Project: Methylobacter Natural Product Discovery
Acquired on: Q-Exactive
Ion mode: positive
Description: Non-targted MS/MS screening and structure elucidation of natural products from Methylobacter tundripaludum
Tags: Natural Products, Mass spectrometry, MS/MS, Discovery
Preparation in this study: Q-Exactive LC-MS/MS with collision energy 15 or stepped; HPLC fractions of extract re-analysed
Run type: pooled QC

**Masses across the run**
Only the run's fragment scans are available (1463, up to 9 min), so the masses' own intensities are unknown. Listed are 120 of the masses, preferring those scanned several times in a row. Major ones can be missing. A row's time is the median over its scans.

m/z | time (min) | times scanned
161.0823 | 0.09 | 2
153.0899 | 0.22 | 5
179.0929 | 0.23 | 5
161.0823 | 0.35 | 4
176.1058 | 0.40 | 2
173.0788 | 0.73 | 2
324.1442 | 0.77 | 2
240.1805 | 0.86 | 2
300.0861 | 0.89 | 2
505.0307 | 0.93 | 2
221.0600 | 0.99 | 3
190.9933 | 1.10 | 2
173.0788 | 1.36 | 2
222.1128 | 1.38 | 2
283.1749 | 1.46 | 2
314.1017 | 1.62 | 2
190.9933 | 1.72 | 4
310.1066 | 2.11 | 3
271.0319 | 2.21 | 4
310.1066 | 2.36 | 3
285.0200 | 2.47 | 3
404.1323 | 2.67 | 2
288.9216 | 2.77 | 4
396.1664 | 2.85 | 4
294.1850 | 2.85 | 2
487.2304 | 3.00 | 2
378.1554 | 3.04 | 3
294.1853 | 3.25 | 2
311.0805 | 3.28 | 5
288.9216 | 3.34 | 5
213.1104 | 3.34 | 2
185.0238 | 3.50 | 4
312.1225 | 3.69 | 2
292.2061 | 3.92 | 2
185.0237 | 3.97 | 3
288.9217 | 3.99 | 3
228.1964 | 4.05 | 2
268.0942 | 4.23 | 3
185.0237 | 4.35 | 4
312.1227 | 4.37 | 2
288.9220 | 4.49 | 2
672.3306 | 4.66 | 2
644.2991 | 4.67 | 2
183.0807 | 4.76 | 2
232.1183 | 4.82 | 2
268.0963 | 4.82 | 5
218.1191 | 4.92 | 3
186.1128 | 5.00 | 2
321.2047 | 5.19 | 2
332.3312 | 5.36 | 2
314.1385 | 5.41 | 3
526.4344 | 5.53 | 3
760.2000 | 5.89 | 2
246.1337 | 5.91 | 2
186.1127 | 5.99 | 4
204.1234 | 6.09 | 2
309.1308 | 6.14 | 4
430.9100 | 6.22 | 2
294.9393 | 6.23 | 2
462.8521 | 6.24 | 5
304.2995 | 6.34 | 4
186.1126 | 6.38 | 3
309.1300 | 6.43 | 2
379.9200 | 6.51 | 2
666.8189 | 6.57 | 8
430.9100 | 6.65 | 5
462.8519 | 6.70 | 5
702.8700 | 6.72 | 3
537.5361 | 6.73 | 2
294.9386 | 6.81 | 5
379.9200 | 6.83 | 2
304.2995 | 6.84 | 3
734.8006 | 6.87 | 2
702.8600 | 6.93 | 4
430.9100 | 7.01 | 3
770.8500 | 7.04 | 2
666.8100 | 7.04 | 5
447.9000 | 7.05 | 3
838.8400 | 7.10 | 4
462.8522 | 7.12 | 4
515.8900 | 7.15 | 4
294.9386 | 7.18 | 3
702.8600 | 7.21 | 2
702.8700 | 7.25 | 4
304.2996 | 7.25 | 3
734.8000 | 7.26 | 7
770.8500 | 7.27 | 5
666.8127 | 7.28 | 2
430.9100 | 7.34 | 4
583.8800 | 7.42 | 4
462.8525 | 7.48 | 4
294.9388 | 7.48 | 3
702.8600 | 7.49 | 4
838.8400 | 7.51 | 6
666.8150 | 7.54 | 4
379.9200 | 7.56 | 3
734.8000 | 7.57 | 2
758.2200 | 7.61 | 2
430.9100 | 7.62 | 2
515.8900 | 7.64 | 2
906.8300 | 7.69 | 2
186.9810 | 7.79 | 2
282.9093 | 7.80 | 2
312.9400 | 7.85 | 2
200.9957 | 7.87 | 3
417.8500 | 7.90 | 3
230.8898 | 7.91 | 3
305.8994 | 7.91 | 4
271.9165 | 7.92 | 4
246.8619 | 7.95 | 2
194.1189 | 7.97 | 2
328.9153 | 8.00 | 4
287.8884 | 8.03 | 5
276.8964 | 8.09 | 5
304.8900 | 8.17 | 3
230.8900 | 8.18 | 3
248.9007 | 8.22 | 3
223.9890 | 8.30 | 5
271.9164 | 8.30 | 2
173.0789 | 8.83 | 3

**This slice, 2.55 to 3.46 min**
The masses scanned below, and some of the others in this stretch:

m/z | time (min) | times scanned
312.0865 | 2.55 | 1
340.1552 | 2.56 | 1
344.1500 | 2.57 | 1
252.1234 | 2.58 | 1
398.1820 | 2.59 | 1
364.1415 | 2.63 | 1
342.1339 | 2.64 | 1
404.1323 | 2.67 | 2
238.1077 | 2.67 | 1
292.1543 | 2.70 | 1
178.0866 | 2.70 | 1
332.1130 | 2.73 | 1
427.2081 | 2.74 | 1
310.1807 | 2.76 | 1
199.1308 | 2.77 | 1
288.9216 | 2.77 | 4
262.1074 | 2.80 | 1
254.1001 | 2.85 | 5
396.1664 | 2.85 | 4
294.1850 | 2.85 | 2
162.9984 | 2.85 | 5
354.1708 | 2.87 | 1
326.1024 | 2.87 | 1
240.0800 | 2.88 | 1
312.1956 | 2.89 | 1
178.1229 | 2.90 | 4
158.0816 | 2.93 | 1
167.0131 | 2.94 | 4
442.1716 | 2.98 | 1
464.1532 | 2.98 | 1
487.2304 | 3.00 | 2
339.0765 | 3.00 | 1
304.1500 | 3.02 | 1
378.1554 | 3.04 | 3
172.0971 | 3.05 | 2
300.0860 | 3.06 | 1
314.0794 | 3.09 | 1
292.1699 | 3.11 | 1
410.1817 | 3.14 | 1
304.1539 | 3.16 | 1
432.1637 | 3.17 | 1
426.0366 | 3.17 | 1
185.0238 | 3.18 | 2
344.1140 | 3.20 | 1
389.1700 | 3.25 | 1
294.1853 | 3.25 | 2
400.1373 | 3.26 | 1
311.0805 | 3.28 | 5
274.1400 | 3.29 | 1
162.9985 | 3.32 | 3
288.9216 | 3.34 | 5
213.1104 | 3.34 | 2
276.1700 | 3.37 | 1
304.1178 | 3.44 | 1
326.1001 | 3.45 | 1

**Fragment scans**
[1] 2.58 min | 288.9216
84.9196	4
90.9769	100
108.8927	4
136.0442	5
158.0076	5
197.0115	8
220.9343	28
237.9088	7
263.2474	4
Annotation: Reads as inorganic or metal-containing ion. Estimated probability 0.80.

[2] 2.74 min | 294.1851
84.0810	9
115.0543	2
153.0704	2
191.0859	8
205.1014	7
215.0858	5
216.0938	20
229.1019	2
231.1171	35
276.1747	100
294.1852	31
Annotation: Likely E-10-Hydroxyamitriptyline, CN(C)CCC=C1c2ccccc2CC(O)c2ccccc21 (C20H23NO, [M+H]+). Estimated probability 0.74. Class: Dibenzocycloheptenes.
Peaks:
- 84.0810: C5H10N+
- 191.0859: C15H11+
- 205.1014: C16H13+ loss of C4H11NO
- 216.0938: C17H12+•
- 231.1171: C18H15+
- 276.1747: C20H22N+ loss of H2O
- 294.1852: C20H24NO+ (precursor)
Candidates for C20H23NO [M+H]+, with the chance of each:
- E-10-Hydroxyamitriptyline, CN(C)CCC=C1c2ccccc2CC(O)c2ccccc21, p=0.74
- CN(C)CCCC1(O)C=c2ccccc2=Cc2ccccc21, p=0.04
- CN(C)CCCC1(O)c2ccccc2C=Cc2ccccc21, p=0.04
- none of these, p=0.18

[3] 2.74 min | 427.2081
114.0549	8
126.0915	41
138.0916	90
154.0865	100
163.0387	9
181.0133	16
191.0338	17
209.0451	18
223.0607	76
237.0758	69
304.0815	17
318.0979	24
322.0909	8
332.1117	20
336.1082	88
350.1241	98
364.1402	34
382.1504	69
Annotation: Losses from the precursor: C2H7N to 382.1504.

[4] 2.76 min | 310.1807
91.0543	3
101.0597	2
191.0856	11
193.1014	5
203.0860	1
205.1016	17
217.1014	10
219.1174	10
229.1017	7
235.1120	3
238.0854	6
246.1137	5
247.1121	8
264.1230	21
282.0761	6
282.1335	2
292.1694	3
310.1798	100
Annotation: Ion formula C20H24NO2+; adduct and structure open. Estimated probability 1.00.
Peaks:
- 91.0543: C7H7+
- 101.0597: C5H9O2+
- 191.0856: C15H11+
- 193.1014: C15H13+
- 205.1016: C16H13+
- 217.1014: C17H13+
- 219.1174: C17H15+ loss of C3H9NO2
- 229.1017: C18H13+
- 235.1120: C17H15O+ loss of C3H9NO
- 238.0854: C15H12NO2+ loss of C5H12
- 247.1121: C18H15O+
- 292.1694: C20H22NO+ loss of H2O
- 310.1798: C20H24NO2+ (precursor)

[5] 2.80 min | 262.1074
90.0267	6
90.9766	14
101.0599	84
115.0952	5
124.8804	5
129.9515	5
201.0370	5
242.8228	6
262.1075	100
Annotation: Best ion formula, uncertain: C14H16NO4+. Estimated probability 0.74.
Peaks:
- 101.0599: C5H9O2+
- 262.1075: C14H16NO4+ (precursor)

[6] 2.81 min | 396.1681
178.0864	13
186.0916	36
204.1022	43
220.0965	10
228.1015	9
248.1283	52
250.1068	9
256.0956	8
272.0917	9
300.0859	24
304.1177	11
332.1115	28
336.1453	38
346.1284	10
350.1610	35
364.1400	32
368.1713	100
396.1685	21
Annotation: Likely formula C19H25NO8 ([M+H]+, ion C19H26NO8+). Estimated probability 0.84.
Peaks:
- 178.0864: C10H12NO2+
- 186.0916: C12H12NO+
- 204.1022: C12H14NO2+
- 220.0965: C12H14NO3+
- 228.1015: C14H14NO2+
- 248.1283: C14H18NO3+
- 250.1068: C13H16NO4+
- 300.0859: C16H14NO5+
- 304.1177: C16H18NO5+ loss of C3H8O3
- 332.1115: C17H18NO6+
- 336.1453: C17H22NO6+ loss of C2H4O2
- 346.1284: C18H20NO6+
- 350.1610: C18H24NO6+ loss of CH2O2
- 364.1400: C18H22NO7+ loss of CH4O
- 368.1713: C18H26NO7+ loss of CO
- 396.1685: C19H26NO8+ (precursor)

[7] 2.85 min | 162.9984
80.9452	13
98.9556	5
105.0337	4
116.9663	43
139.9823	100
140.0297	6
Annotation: Reads as inorganic or metal-containing ion. Estimated probability 0.80.

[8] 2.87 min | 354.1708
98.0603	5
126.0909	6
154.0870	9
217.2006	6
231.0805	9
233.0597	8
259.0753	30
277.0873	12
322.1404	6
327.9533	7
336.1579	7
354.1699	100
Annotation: Ranked ion formulas (unconfirmed): C21H24NO4+ 0.92. The first would be C21H23NO4 as [M+H]+. Assuming C21H24NO4+: fragment formulas: 336.1579 C21H22NO3+, 277.0873 C18H13O3+, 259.0753 C18H11O2+, 154.0870 C8H12NO2+, 126.0909 C7H12NO+, 98.0603 C5H8NO+.

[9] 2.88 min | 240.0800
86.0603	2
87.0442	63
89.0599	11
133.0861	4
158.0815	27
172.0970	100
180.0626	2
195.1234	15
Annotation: Not annotated.

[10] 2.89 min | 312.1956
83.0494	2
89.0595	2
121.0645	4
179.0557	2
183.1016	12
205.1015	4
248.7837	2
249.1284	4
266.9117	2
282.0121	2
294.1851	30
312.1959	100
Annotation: Best ion formula, uncertain: C20H26NO2+. Estimated probability 0.84.
Peaks:
- 83.0494: C5H7O+
- 121.0645: C8H9O+
- 249.1284: C18H17O+
- 294.1851: C20H24NO+ loss of H2O
- 312.1959: C20H26NO2+ (precursor)
Candidates for C20H25NO2 [M+H]+, with the chance of each:
- Spiradine A, C=C1CC23CC4(O)C5C6(C)CCCC57C(C2CC1C(=O)C37)N4C6, p=0.12
- none of these, p=0.88

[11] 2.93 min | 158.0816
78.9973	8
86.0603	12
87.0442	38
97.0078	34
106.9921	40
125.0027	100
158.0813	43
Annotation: Best ion formula, uncertain: C7H12NO3+. Much of the strong signal is not assigned to this ion.

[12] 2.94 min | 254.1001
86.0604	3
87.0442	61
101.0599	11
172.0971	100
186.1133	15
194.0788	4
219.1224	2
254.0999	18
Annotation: Tentatively 2-[acetyl(2-acetyloxyethyl)amino]ethyl acetate, CC(=O)OCCN(CCOC(C)=O)C(C)=O (C10H17NO5, [M+Na]+). Estimated probability 0.65. Class: Carboxylic acids and derivatives.
Peaks:
- 87.0442: C4H7O2+
- 101.0599: C5H9O2+
- 172.0971: C8H14NO3+ loss of C2H3NaO2
- 186.1133: C9H16NO3+ loss of CHNaO2
- 254.0999: C10H17NNaO5+ (precursor)
Candidates for C10H17NO5 [M+Na]+, with the chance of each:
- 2-[acetyl(2-acetyloxyethyl)amino]ethyl acetate, CC(=O)OCCN(CCOC(C)=O)C(C)=O, p=0.65
- none of these, p=0.35

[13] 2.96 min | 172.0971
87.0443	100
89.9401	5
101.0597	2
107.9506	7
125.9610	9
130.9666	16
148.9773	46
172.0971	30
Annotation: Best ion formula, uncertain: C8H14NO3+. The call may need more than this one scan. Estimated probability 0.67.
Peaks:
- 87.0443: C4H7O2+ loss of C4H7NO
- 172.0971: C8H14NO3+ (precursor)

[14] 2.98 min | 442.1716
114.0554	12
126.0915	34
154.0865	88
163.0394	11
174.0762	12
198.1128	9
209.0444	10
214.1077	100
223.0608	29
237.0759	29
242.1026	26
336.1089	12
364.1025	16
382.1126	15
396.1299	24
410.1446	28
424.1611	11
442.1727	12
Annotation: Ranked ion formulas (unconfirmed): C20H28NO10+ 0.80. Assuming C20H28NO10+: assigned product ions: 424.1611 C20H26NO9+, 410.1446 C19H24NO9+, 396.1299 C18H22NO9+, 382.1126 C17H20NO9+, 364.1025 C17H18NO8+, 336.1089 C16H18NO7+, 242.1026 C11H16NO5+, 237.0759 C12H13O5+, 223.0608 C11H11O5+, 214.1077 C10H16NO4+, 209.0444 C10H9O5+, 198.1128 C10H16NO3+, 174.0762 C7H12NO4+, 163.0394 C9H7O3+, 154.0865 C8H12NO2+, 126.0915 C7H12NO+, 114.0554 C5H8NO2+. Losses from the precursor: H2O to 424.1611, CH4O to 410.1446, C2H6O to 396.1299.

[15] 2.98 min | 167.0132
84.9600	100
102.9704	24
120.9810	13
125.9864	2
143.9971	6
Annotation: Reads as inorganic or metal-containing ion. Estimated probability 0.80.

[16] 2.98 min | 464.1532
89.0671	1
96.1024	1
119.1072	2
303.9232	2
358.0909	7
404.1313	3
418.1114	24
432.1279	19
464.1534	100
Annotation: Ranked ion formulas (unconfirmed): C20H27NNaO10+ 0.29; C26H26NO5S+ 0.12. Losses from the precursor: CH4O to 432.1279, C2H6O to 418.1114, C2H4O2 to 404.1313.

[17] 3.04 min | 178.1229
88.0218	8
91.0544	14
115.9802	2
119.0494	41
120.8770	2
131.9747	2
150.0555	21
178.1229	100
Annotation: Ion formula C11H16NO+; adduct and structure open. Estimated probability 1.00.
Peaks:
- 91.0544: C7H7+ loss of C4H9NO
- 119.0494: C8H7O+ loss of C3H9N
- 178.1229: C11H16NO+ (precursor)
Candidates for C11H16NO [M]+, with the chance of each:
- [(E)-2-(4-hydroxyphenyl)ethenyl]-trimethylazanium, C[N+](C)(C)C=Cc1ccc(O)cc1, p=0.12
- trimethyl(phenacyl)azanium, C[N+](C)(C)CC(=O)c1ccccc1, p=0.10
- trimethyl-(4-methylbenzoyl)azanium, Cc1ccc(C(=O)[N+](C)(C)C)cc1, p=0.06
- (2-formylphenyl)methyl-trimethylazanium, C[N+](C)(C)Cc1ccccc1C=O, p=0.05
- none of these, p=0.67

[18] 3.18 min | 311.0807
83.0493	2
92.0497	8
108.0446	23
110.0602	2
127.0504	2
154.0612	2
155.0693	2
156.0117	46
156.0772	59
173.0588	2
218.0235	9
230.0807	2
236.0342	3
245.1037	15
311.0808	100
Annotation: Putatively Sulfadimethoxine (C12H14N4O4S, [M+H]+): COc1cc(NS(=O)(=O)c2ccc(N)cc2)nc(OC)n1 Isomers are not excluded. Class: Benzenoids > Benzene and substituted derivatives.
Peaks:
- 92.0497: C6H6N+
- 108.0446: C6H6NO+
- 110.0602: C6H8NO+
- 127.0504: C5H7N2O2+
- 154.0612: C6H8N3O2+
- 156.0117: C6H6NO2S+
- 156.0772: C6H10N3O2+
- 218.0235: C6H8N3O4S+ loss of C6H7N
- 245.1037: C12H13N4O2+ loss of H2O2S
- 311.0808: C12H15N4O4S+ (precursor)

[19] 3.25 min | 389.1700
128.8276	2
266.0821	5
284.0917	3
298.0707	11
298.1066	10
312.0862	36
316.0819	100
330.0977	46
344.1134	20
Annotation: Ranked ion formulas (unconfirmed): C20H25N2O6+ 0.46. Losses from the precursor: C2H7N to 344.1134, C3H9N to 330.0977, C3H9NO2 to 298.1066.

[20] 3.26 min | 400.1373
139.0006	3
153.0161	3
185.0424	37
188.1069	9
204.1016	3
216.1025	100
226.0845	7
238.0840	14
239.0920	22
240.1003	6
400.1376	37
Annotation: Likely formula C19H23NO7 ([M+Na]+, ion C19H23NNaO7+). Estimated probability 0.85.
Peaks:
- 185.0424: C6H10NaO5+
- 188.1069: C12H14NO+
- 216.1025: C13H14NO2+
- 226.0845: C12H13NNaO2+
- 238.0840: C13H13NNaO2+
- 239.0920: C12H15O5+
- 240.1003: C13H15NNaO2+
- 400.1376: C19H23NNaO7+ (precursor)

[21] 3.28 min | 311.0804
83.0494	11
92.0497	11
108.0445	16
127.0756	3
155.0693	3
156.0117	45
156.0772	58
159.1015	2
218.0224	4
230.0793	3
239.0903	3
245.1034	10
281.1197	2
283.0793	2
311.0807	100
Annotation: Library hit: Sulfadimethoxine; C12H14N4O4S; [M+H]+; c1(OC)nc(NS(=O)(=O)c2ccc(N)cc2)cc(OC)n1. The spectrum does not separate it from Sulfadoxine (COc1ncnc(NS(=O)(=O)c2ccc(N)cc2)c1OC). Class: Benzene and substituted derivatives.
Peaks:
- 92.0497: C6H6N+
- 108.0445: C6H6NO+
- 156.0117: C6H6NO2S+
- 156.0772: C6H10N3O2+
- 218.0224: C6H8N3O4S+ loss of C6H7N
- 245.1034: C12H13N4O2+ loss of H2O2S
- 311.0807: C12H15N4O4S+ (precursor)

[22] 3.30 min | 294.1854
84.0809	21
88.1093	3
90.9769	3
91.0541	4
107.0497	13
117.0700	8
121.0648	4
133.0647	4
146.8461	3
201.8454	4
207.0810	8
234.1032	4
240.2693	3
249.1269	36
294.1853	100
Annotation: Likely formula C20H23NO ([M+H]+, ion C20H24NO+). Estimated probability 0.95. Class: Dibenzocycloheptenes.
Peaks:
- 84.0809: C5H10N+
- 91.0541: C7H7+
- 107.0497: C7H7O+
- 117.0700: C9H9+
- 121.0648: C8H9O+
- 133.0647: C9H9O+
- 207.0810: C15H11O+ loss of C5H13N
- 234.1032: C17H14O+•
- 249.1269: C18H17O+ loss of C2H7N
- 294.1853: C20H24NO+ (precursor)

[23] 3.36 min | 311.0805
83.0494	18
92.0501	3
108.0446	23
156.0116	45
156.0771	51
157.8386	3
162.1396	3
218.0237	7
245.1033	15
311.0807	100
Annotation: Sulfadimethoxine, C12H14N4O4S, [M+H]+, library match (level 2). SMILES COc1cc(NS(=O)(=O)c2ccc(N)cc2)nc(OC)n1 No standard was run, so an isomer is possible. (Benzene and substituted derivatives).
Peaks:
- 108.0446: C6H6NO+
- 156.0116: C6H6NO2S+
- 156.0771: C6H10N3O2+
- 218.0237: C6H8N3O4S+ loss of C6H7N
- 245.1033: C12H13N4O2+ loss of H2O2S
- 311.0807: C12H15N4O4S+ (precursor)

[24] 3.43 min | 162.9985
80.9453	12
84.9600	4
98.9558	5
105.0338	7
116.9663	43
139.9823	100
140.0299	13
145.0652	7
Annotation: Reads as inorganic or metal-containing ion. Estimated probability 0.80.

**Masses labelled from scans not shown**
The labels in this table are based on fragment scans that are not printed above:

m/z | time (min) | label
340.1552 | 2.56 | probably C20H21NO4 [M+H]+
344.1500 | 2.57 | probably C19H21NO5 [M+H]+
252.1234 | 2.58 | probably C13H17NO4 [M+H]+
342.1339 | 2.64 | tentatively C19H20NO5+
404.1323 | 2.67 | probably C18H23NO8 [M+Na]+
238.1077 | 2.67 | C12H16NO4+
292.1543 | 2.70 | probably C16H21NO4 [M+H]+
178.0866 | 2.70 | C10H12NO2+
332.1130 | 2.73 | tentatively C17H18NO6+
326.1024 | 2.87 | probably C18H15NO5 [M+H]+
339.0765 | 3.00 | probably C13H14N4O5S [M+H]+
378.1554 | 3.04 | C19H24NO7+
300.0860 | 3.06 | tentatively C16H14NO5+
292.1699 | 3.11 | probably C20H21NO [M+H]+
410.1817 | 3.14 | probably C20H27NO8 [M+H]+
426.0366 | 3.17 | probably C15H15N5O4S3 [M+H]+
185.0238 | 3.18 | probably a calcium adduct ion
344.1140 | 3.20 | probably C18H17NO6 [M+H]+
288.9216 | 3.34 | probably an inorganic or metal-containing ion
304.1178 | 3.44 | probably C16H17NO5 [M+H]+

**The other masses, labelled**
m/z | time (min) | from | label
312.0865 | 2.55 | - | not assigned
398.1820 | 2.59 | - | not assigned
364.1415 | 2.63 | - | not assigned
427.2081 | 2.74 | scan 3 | not assigned
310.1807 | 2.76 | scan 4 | C20H24NO2+
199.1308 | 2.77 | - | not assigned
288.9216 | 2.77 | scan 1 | probably an inorganic or metal-containing ion
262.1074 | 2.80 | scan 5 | tentatively C14H16NO4+
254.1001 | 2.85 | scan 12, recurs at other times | tentatively 2-[acetyl(2-acetyloxyethyl)amino]ethyl acetate, C10H17NO5 [M+Na]+, usually a lab contaminant (perhaps background, or a peak's tail)
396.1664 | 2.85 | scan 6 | probably C19H25NO8 [M+H]+
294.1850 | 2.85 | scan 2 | likely E-10-Hydroxyamitriptyline, C20H23NO [M+H]+
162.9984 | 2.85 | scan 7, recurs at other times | probably an inorganic or metal-containing ion (perhaps background, or a peak's tail)
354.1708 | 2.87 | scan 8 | not assigned
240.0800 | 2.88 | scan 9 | not assigned
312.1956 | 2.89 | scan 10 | tentatively C20H26NO2+
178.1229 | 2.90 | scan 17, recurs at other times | C11H16NO+ (perhaps background, or a peak's tail)
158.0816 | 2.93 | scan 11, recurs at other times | tentatively C7H12NO3+ (the spectrum may be mixed) (perhaps background, or a peak's tail)
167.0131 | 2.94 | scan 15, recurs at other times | probably an inorganic or metal-containing ion (perhaps background, or a peak's tail)
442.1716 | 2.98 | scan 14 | not assigned
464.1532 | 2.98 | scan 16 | not assigned
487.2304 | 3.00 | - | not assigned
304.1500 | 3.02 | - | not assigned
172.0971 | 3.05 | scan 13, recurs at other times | tentatively C8H14NO3+ (perhaps background, or a peak's tail)
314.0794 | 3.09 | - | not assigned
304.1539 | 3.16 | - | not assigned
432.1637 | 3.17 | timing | probably [M+Na]+ of the molecule that gives 410.1817 (C20H27NO8)
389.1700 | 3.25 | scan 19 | not assigned
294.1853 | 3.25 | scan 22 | probably C20H23NO [M+H]+
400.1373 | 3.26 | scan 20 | probably C19H23NO7 [M+Na]+
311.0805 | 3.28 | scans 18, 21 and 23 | putatively Sulfadimethoxine, C12H14N4O4S [M+H]+, often an added standard
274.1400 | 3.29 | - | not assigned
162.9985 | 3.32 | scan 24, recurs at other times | probably an inorganic or metal-containing ion (perhaps background, or a peak's tail)
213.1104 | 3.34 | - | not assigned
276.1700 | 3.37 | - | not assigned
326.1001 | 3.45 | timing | probably [M+Na]+ of the molecule that gives 304.1178 (C16H17NO5)

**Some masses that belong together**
- At 3.14 min, 2 masses probably come from one molecule, C20H27NO8: 410.1817 [M+H]+ and 432.1637 [M+Na]+.
- At 3.44 min, 2 masses probably come from one molecule, C16H17NO5: 304.1178 [M+H]+ and 326.1001 [M+Na]+.